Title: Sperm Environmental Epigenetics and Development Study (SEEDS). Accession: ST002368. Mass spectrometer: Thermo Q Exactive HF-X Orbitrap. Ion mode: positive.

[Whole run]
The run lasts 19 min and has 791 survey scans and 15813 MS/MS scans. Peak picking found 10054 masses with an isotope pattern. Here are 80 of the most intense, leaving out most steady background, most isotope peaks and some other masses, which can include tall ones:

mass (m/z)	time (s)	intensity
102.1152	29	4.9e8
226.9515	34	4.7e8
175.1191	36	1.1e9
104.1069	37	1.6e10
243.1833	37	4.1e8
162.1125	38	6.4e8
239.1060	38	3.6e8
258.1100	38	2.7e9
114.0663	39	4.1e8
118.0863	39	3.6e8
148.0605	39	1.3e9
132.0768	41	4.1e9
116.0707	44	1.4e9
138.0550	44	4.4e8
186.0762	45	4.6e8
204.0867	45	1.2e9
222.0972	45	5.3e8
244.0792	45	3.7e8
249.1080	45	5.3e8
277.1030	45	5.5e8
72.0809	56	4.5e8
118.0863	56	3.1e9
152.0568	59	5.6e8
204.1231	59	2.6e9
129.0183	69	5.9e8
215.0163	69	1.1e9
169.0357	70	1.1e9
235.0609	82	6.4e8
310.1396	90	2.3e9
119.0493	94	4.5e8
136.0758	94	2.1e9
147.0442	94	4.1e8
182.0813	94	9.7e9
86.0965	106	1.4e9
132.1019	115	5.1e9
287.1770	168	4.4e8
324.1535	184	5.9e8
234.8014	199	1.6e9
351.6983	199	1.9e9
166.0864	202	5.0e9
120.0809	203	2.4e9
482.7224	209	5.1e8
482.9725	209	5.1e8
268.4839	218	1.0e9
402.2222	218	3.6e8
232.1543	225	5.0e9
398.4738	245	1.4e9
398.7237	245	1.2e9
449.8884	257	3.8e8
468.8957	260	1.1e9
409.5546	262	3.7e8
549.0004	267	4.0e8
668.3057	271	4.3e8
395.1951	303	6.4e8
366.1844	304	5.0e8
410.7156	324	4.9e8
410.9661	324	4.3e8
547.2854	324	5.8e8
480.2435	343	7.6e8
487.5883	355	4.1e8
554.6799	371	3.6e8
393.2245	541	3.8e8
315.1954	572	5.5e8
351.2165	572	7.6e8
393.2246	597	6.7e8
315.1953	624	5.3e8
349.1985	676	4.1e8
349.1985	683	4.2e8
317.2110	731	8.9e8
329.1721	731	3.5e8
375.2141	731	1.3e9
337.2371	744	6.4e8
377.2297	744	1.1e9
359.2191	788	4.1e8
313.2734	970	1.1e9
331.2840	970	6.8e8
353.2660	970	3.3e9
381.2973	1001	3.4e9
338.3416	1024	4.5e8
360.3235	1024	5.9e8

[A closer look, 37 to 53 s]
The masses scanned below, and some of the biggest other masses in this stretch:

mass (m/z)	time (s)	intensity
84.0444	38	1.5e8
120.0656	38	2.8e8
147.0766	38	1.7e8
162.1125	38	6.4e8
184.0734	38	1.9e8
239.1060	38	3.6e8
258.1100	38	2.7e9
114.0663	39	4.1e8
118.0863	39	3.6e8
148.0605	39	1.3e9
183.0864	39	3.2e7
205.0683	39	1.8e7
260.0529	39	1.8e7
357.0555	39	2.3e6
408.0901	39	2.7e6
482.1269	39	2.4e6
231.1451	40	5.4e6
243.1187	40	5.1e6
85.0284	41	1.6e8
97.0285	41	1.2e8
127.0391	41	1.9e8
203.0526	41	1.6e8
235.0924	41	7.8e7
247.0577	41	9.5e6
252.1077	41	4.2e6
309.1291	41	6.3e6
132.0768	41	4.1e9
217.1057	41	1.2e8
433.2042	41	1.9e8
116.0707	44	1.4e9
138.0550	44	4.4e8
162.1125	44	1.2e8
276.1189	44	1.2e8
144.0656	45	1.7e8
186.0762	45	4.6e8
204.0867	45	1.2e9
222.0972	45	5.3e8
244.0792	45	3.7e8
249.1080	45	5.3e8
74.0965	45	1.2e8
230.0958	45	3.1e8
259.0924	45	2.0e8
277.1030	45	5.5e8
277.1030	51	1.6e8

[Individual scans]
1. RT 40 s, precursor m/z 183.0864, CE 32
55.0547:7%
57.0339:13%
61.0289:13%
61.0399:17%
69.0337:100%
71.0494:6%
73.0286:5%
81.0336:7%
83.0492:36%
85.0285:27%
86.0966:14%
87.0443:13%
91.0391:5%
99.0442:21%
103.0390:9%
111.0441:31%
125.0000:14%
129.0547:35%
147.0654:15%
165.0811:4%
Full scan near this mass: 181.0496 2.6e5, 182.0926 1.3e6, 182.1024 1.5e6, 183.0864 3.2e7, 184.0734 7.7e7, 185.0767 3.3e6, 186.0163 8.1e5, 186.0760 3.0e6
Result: Level 3: C6H14O6 | [M+H]+ | Mannitol or isomer | OCC(O)C(O)C(O)C(O)CO. Class: Organooxygen compounds.
Peak formulas, by exact mass:
- 55.0547 = C4H7+
- 57.0339 = C3H5O+
- 61.0289 = C2H5O2+ loss of C4H10O4
- 69.0337 = C4H5O+
- 71.0494 = C4H7O+
- 73.0286 = C3H5O2+
- 81.0336 = C5H5O+
- 83.0492 = C5H7O+
- 85.0285 = C4H5O2+
- 87.0443 = C4H7O2+
- 91.0391 = C3H7O3+ loss of C3H8O3
- 99.0442 = C5H7O2+
- 103.0390 = C4H7O3+
- 111.0441 = C6H7O2+
- 129.0547 = C6H9O3+ loss of 3 H2O
- 147.0654 = C6H11O4+ loss of 2 H2O

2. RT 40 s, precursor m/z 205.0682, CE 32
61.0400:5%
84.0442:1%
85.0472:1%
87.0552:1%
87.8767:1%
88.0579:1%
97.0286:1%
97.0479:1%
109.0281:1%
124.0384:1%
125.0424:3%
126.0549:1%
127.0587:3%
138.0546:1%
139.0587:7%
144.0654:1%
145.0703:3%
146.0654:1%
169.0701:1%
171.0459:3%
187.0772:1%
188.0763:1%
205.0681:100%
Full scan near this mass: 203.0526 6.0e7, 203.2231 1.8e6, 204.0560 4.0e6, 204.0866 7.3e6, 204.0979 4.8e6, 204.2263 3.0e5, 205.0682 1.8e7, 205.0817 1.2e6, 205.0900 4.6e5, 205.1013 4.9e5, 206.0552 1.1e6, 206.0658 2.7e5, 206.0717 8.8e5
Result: Appears at about the same time as scan 1, and the two masses fit one molecule, C6H14O6, as [M+H]+ there and [M+Na]+ here. The ion is then C6H14NaO6+.

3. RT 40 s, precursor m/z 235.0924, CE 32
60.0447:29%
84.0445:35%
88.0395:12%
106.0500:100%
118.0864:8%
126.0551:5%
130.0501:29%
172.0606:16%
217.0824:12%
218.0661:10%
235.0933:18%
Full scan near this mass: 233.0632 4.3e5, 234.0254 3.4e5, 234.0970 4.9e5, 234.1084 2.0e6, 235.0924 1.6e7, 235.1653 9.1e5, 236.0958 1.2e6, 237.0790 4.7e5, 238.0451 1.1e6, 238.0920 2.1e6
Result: [M+H]+ of C8H14N2O6, probably NC(CCC(=O)NC(CO)C(=O)O)C(=O)O. (p = 0.77). Likely class: Carboxylic acids and derivatives.
Structure candidates for C8H14N2O6 [M+H]+, most likely first:
- NC(CCC(=O)NC(CO)C(=O)O)C(=O)O (0.77)
- not listed (0.23)
Peak formulas, by exact mass:
- 60.0447 = C2H6NO+ loss of C6H9NO5
- 84.0445 = C4H6NO+ loss of C4H9NO5
- 88.0395 = C3H6NO2+ loss of C5H9NO4
- 106.0500 = C3H8NO3+ loss of C5H7NO3
- 118.0864 = C5H12NO2+ loss of C3H3NO4
- 126.0551 = C6H8NO2+ loss of C2H7NO4
- 130.0501 = C5H8NO3+ (*C(=O)CCC(N)C(=O)O)
- 172.0606 = C7H10NO4+ loss of CH5NO2
- 217.0824 = C8H13N2O5+ loss of H2O
- 218.0661 = C8H12NO6+ loss of NH3
- 235.0933 = C8H15N2O6+ precursor

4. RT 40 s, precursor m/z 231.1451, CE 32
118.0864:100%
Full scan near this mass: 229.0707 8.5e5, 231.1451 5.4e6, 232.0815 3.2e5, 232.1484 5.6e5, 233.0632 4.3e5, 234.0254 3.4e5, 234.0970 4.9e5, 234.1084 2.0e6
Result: Ion formula C9H19N4O3+; adduct and structure open. (p = 0.92). Likely class: Carboxylic acids and derivatives.
Peak formulas, by exact mass:
- 118.0864 = C5H12NO2+ loss of C4H7N3O

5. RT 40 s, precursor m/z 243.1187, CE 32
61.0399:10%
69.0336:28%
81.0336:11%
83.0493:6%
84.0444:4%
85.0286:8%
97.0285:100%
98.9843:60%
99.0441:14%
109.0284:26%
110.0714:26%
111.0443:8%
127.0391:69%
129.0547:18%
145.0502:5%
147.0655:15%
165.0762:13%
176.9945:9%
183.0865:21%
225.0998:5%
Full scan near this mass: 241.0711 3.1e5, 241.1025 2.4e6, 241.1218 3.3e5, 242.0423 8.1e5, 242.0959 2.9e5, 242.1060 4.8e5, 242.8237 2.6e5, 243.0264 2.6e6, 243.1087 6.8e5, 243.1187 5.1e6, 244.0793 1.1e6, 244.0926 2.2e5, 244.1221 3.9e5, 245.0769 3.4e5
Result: Small ions: 165.0762 C6H13O5+, 147.0655 C6H11O4+, 110.0714 C5H8N3+. Commonly read as 110.0714 (histidine immonium), though other structures fit. No confident formula. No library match.

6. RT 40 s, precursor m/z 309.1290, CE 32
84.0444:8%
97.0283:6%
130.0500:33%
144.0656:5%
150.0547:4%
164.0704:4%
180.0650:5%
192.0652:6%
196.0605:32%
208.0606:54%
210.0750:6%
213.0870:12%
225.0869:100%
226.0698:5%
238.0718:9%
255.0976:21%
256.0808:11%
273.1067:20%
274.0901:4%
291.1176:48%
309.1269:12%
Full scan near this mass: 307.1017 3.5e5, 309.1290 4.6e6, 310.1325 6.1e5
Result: Likely formula C11H20N2O8 ([M+H]+, ion C11H21N2O8+). (p = 1.00). Likely class: Carboxylic acids and derivatives.
Structure candidates for C11H20N2O8 [M+H]+, most likely first:
- NC(=O)CCC(NCC(=O)C(O)C(O)C(O)CO)C(=O)O (0.11)
- NC(=O)CCC(NC(C=O)C(O)C(O)C(O)CO)C(=O)O (in silico) (0.11)
- NC(CCC(=O)NC(C=O)C(O)C(O)C(O)CO)C(=O)O (0.04)
- not listed (0.74)
Peak formulas, by exact mass:
- 84.0444 = C4H6NO+
- 97.0283 = C5H5O2+
- 130.0500 = C5H8NO3+ loss of C6H13NO5
- 144.0656 = C6H10NO3+ loss of C5H11NO5
- 150.0547 = C8H8NO2+
- 164.0704 = C9H10NO2+
- 180.0650 = C9H10NO3+
- 192.0652 = C10H10NO3+
- 196.0605 = C9H10NO4+
- 208.0606 = C10H10NO4+
- 213.0870 = C9H13N2O4+
- 225.0869 = C10H13N2O4+
- 238.0718 = C11H12NO5+
- 255.0976 = C11H15N2O5+ loss of 3 H2O
- 309.1269 = C11H21N2O8+ precursor

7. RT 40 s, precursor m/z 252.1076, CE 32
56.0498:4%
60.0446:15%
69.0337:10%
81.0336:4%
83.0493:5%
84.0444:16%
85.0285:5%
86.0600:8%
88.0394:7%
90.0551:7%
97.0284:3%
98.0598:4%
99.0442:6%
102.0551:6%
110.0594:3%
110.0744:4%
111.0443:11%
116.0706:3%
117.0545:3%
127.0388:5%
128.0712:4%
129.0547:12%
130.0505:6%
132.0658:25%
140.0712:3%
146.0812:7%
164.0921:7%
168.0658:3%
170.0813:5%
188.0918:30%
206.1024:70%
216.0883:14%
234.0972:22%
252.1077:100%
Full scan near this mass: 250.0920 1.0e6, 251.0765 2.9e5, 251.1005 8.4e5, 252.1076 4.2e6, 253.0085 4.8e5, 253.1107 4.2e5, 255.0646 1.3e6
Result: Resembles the [M+H]+ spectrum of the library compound (O=C(O)C(CO)NCC(O)C(O)C(O)CO, m/z 240.1078); the precursor differs by +C. Likely C9H17NO7, observed as [M+H]+. Treat the relationship as a lead only.
Peak formulas, by exact mass:
- 60.0446 = C2H6NO+ loss of C7H12O6
- 69.0337 = C4H5O+ loss of C5H13NO6
- 81.0336 = C5H5O+
- 84.0444 = C4H6NO+ loss of C5H12O6
- 86.0600 = C4H8NO+ loss of C5H10O6
- 88.0394 = C3H6NO2+ loss of C6H12O5
- 90.0551 = C3H8NO2+ loss of C6H10O5
- 99.0442 = C5H7O2+ loss of C4H11NO5
- 102.0551 = C4H8NO2+ loss of C5H10O5
- 111.0443 = C6H7O2+
- 130.0505 = C5H8NO3+ loss of C4H10O4
- 132.0658 = C5H10NO3+ loss of C4H8O4
- 140.0712 = C7H10NO2+
- 170.0813 = C8H12NO3+
- 188.0918 = C8H14NO4+ loss of CH2O2 + H2O
- 206.1024 = C8H16NO5+ loss of CH2O2
- 234.0972 = C9H16NO6+ loss of H2O
- 252.1077 = C9H18NO7+ precursor

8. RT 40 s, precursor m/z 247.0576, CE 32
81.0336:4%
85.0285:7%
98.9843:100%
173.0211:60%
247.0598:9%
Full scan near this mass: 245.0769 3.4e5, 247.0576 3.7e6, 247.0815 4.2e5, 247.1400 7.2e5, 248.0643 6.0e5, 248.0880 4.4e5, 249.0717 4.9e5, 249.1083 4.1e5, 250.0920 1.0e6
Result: [M+H]+ of C6H15O8P, probably glycero-3-phospho-(1'-glycerol), O=P(O)(OCC(O)CO)OCC(O)CO. (p = 0.71).
Structure candidates for C6H15O8P [M+H]+, most likely first:
- glycero-3-phospho-(1'-glycerol), O=P(O)(OCC(O)CO)OCC(O)CO (0.71)
- O=P(O)(OCC(O)CO)OC(CO)CO (0.04)
- not listed (0.25)
Peak formulas, by exact mass:
- 81.0336 = C5H5O+
- 85.0285 = C4H5O2+
- 98.9843 = H4O4P+ loss of C6H12O4
- 173.0211 = C3H10O6P+ loss of C3H6O2
- 247.0598 = C6H16O8P+ precursor

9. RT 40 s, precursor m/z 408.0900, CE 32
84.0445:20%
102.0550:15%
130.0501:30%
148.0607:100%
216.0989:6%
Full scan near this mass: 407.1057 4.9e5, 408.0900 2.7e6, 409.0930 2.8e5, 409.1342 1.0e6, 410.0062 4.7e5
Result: Small ions: 148.0607 C5H10NO4+, 130.0501 C5H8NO3+, 102.0550 C4H8NO2+, 84.0445 C4H6NO+. Commonly read as 84.0445 (glutamate or glutamine fragment), though other structures fit. No confident formula. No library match.

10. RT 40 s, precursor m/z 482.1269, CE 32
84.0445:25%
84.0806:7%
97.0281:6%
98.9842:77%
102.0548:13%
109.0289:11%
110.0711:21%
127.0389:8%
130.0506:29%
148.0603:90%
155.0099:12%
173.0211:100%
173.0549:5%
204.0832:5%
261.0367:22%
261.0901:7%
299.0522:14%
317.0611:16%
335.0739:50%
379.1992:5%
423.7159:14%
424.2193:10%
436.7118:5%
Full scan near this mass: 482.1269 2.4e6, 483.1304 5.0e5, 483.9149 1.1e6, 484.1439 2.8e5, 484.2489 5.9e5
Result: Small ions: 130.0506 C5H8NO3+, 127.0389 C6H7O3+, 110.0711 C5H8N3+, 109.0289 C6H5O2+, 102.0548 C4H8NO2+, 97.0281 C5H5O2+, 84.0806 C5H10N+, 84.0445 C4H6NO+. Commonly read as 110.0711 (histidine immonium), 84.0445 (glutamate or glutamine fragment), though other structures fit. No confident formula. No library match.

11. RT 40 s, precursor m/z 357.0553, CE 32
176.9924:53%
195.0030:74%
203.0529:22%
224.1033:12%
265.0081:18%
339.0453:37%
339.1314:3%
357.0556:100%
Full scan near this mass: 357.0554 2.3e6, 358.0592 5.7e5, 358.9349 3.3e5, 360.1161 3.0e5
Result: Likely formula C9H19O11P ([M+Na]+, ion C9H19NaO11P+). (p = 0.95).
Structure candidates for C9H19O11P [M+Na]+, most likely first:
- Glycerylphosphoinositol, O=P(O)(OCC(O)CO)OC1C(O)C(O)C(O)C(O)C1O (0.40)
- O=P(O)(OC(CO)CO)OC1C(O)C(O)C(O)C(O)C1O (in silico) (0.05)
- O=P(O)(OCC(O)CO)OC1OC(CO)C(O)C(O)C1O (0.04)
- not listed (0.51)
Peak formulas, by exact mass:
- 176.9924 = C3H7NaO5P+ loss of C6H12O6
- 195.0030 = C3H9NaO6P+ loss of C6H10O5
- 203.0529 = C6H12NaO6+ loss of C3H7O5P
- 265.0081 = C6H11NaO8P+ loss of C3H8O3
- 339.0453 = C9H17NaO10P+ loss of H2O
- 357.0556 = C9H19NaO11P+ precursor

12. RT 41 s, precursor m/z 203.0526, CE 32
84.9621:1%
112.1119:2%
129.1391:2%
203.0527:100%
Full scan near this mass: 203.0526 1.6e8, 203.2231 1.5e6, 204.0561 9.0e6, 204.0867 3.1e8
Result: Best ion formula, uncertain: C6H12NaO6+. A better scan would help confirm this.

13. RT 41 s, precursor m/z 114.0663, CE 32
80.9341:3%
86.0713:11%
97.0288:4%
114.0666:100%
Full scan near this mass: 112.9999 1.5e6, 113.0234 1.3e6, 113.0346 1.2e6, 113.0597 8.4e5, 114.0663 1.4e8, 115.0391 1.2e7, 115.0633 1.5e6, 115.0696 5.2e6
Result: Ion formula C4H8N3O+; adduct and structure open. Possibly formed in the source. (p = 1.00).
Peak formulas, by exact mass:
- 86.0713 = C3H8N3+ loss of CO
- 114.0666 = C4H8N3O+ precursor

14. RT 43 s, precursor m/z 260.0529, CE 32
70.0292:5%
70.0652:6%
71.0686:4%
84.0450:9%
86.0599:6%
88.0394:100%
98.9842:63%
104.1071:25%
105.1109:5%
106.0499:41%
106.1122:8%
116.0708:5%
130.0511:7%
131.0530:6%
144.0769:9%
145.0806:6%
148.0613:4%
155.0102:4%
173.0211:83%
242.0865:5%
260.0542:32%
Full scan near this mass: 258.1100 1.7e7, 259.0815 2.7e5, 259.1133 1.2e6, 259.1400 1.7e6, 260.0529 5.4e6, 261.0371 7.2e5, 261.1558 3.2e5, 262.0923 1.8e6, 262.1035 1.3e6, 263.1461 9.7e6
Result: [M+H]+ of C6H14NO8P, probably glycero-3-phosphoserine, NC(COP(=O)(O)OCC(O)CO)C(=O)O. (p = 0.72). Likely class: Glycerophospholipids.
Structure candidates for C6H14NO8P [M+H]+, most likely first:
- glycero-3-phosphoserine, NC(COP(=O)(O)OCC(O)CO)C(=O)O (0.72)
- NC(COP(=O)(O)OC(CO)CO)C(=O)O (0.05)
- not listed (0.23)
Peak formulas, by exact mass:
- 70.0292 = C3H4NO+
- 70.0652 = C4H8N+ loss of C2H7O8P
- 84.0450 = C4H6NO+
- 86.0599 = C4H8NO+ loss of C2H7O7P
- 88.0394 = C3H6NO2+ loss of C3H9O6P
- 98.9842 = H4O4P+ loss of C6H11NO4
- 104.1071 = C5H14NO+ loss of CHO7P
- 106.0499 = C3H8NO3+ loss of C3H7O5P
- 116.0708 = C5H10NO2+ loss of CH5O6P
- 148.0613 = C5H10NO4+ loss of CH5O4P
- 155.0102 = C3H8O5P+ loss of C3H7NO3
- 173.0211 = C3H10O6P+ loss of C3H5NO2
- 260.0542 = C6H15NO8P+ precursor

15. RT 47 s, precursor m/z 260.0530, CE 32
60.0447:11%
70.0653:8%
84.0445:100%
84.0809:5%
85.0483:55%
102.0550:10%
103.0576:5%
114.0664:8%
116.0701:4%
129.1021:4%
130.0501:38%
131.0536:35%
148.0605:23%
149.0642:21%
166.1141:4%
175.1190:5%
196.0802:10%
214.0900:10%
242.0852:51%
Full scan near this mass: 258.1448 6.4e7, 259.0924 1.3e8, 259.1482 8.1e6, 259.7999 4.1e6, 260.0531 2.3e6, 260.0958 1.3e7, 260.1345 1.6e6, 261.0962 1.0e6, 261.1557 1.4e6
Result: [M+H]+ of C6H14NO8P, probably glycero-3-phosphoserine, NC(COP(=O)(O)OCC(O)CO)C(=O)O. (p = 0.70) Likely class: Glycerophospholipids. A better scan would help confirm this. The spectrum may be mixed.
Structure candidates for C6H14NO8P [M+H]+, most likely first:
- glycero-3-phosphoserine, NC(COP(=O)(O)OCC(O)CO)C(=O)O (0.70)
- NC(COP(=O)(O)OC(CO)CO)C(=O)O (0.05)
- not listed (0.25)
Peak formulas, by exact mass:
- 60.0447 = C2H6NO+
- 70.0653 = C4H8N+ loss of C2H7O8P
- 84.0445 = C4H6NO+
- 84.0809 = C5H10N+ loss of CH5O8P
- 102.0550 = C4H8NO2+ loss of C2H7O6P
- 116.0701 = C5H10NO2+ loss of CH5O6P
- 130.0501 = C5H8NO3+
- 148.0605 = C5H10NO4+ loss of CH5O4P

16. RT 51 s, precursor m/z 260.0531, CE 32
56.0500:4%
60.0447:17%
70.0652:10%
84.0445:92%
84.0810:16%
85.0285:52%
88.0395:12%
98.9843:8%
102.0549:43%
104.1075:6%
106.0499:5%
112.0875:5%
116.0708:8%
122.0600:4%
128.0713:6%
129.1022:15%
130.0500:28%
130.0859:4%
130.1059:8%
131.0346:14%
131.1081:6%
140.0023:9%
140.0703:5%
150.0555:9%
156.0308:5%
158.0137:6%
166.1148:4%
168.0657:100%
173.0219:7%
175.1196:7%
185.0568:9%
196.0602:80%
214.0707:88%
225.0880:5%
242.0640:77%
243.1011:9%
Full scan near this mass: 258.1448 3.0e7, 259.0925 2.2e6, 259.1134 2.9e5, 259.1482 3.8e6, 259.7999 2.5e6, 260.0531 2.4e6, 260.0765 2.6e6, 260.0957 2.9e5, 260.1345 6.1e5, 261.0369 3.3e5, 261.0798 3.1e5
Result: [M+K]+ of C8H15NO6; a weak lead is N-acetylglucosamine, CC(=O)NC1C(O)OC(CO)C(O)C1O or something close to it. (p = 0.70) Likely class: Organooxygen compounds. This ion alone may not settle the call. The spectrum may be mixed.
Peak formulas, by exact mass:
- 56.0500 = C3H6N+
- 60.0447 = C2H6NO+
- 70.0652 = C4H8N+ loss of C4H7KO6
- 84.0445 = C4H6NO+ loss of C4H9KO5
- 84.0810 = C5H10N+ loss of C3H5KO6
- 85.0285 = C4H5O2+ loss of C4H10KNO4
- 88.0395 = C3H6NO2+ loss of C5H9KO4
- 98.9843 = C2H4KO2+ loss of C6H11NO4
- 102.0549 = C4H8NO2+ loss of C4H7KO4
- 104.1075 = C5H14NO+ loss of C3HKO5
- 106.0499 = C3H8NO3+ loss of C5H7KO3
- 116.0708 = C5H10NO2+ loss of C3H5KO4
- 122.0600 = C7H8NO+
- 128.0713 = C6H10NO2+ loss of C2H5KO4
- 130.0500 = C5H8NO3+ loss of C3H7KO3
- 130.0859 = C6H12NO2+ loss of C2H3KO4
- 131.0346 = C5H7O4+ loss of C3H8KNO2
- 140.0703 = C7H10NO2+
- 150.0555 = C8H8NO2+
- 168.0657 = C8H10NO3+
- 173.0219 = C5H10KO4+ loss of C3H5NO2
- 185.0568 = C7H14KO3+ loss of CHNO3

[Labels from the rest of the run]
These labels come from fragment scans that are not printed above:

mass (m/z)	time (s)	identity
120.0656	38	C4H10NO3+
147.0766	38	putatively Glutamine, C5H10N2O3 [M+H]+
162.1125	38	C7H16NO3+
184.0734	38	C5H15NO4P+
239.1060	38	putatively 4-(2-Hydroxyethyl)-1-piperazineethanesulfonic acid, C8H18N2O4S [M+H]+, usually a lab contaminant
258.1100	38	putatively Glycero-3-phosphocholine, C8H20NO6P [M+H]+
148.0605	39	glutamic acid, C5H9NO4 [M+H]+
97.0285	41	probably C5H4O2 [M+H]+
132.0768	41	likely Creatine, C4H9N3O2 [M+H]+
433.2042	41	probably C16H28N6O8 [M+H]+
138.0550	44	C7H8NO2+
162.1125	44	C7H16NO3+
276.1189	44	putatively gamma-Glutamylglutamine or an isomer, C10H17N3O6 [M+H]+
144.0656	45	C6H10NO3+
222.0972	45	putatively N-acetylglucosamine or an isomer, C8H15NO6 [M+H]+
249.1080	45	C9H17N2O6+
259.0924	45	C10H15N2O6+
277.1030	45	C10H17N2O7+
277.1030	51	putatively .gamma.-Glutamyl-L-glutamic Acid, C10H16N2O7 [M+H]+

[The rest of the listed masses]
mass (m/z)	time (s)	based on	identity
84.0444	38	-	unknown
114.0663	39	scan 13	C4H8N3O+
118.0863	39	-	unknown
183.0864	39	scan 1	tentatively Mannitol or an isomer, C6H14O6 [M+H]+
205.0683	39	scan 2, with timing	probably [M+Na]+ of the molecule that gives 183.0864 (tentatively Mannitol or an isomer)
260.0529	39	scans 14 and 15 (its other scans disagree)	likely glycero-3-phosphoserine, C6H14NO8P [M+H]+
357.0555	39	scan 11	probably C9H19O11P [M+Na]+
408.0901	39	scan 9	unknown
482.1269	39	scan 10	unknown
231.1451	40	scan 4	C9H19N4O3+
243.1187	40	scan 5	unknown
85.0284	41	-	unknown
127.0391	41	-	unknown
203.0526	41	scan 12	tentatively C6H12NaO6+
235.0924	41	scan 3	likely NC(CCC(=O)NC(CO)C(=O)O)C(=O)O, C8H14N2O6 [M+H]+
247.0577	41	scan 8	likely glycero-3-phospho-(1'-glycerol), C6H15O8P [M+H]+
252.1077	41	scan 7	probably C9H17NO7 [M+H]+
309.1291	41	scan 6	probably C11H20N2O8 [M+H]+
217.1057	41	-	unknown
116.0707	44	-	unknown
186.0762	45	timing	probably [M+H-2H2O]+ of the molecule that gives 222.0972 (putatively N-acetylglucosamine or an isomer)
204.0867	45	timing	probably [M+H-H2O]+ of the molecule that gives 222.0972 (putatively N-acetylglucosamine or an isomer)
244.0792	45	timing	probably [M+Na]+ of the molecule that gives 222.0972 (putatively N-acetylglucosamine or an isomer)
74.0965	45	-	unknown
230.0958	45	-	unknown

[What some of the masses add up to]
- At 39 s, 2 masses probably come from one molecule, tentatively Mannitol or an isomer (C6H14O6): 183.0864 [M+H]+ and 205.0683 [M+Na]+.
- At 45 s, 4 masses probably come from one molecule, putatively N-acetylglucosamine or an isomer (C8H15NO6): 222.0972 [M+H]+, 244.0792 [M+Na]+, 204.0867 [M+H-H2O]+ and 186.0762 [M+H-2H2O]+.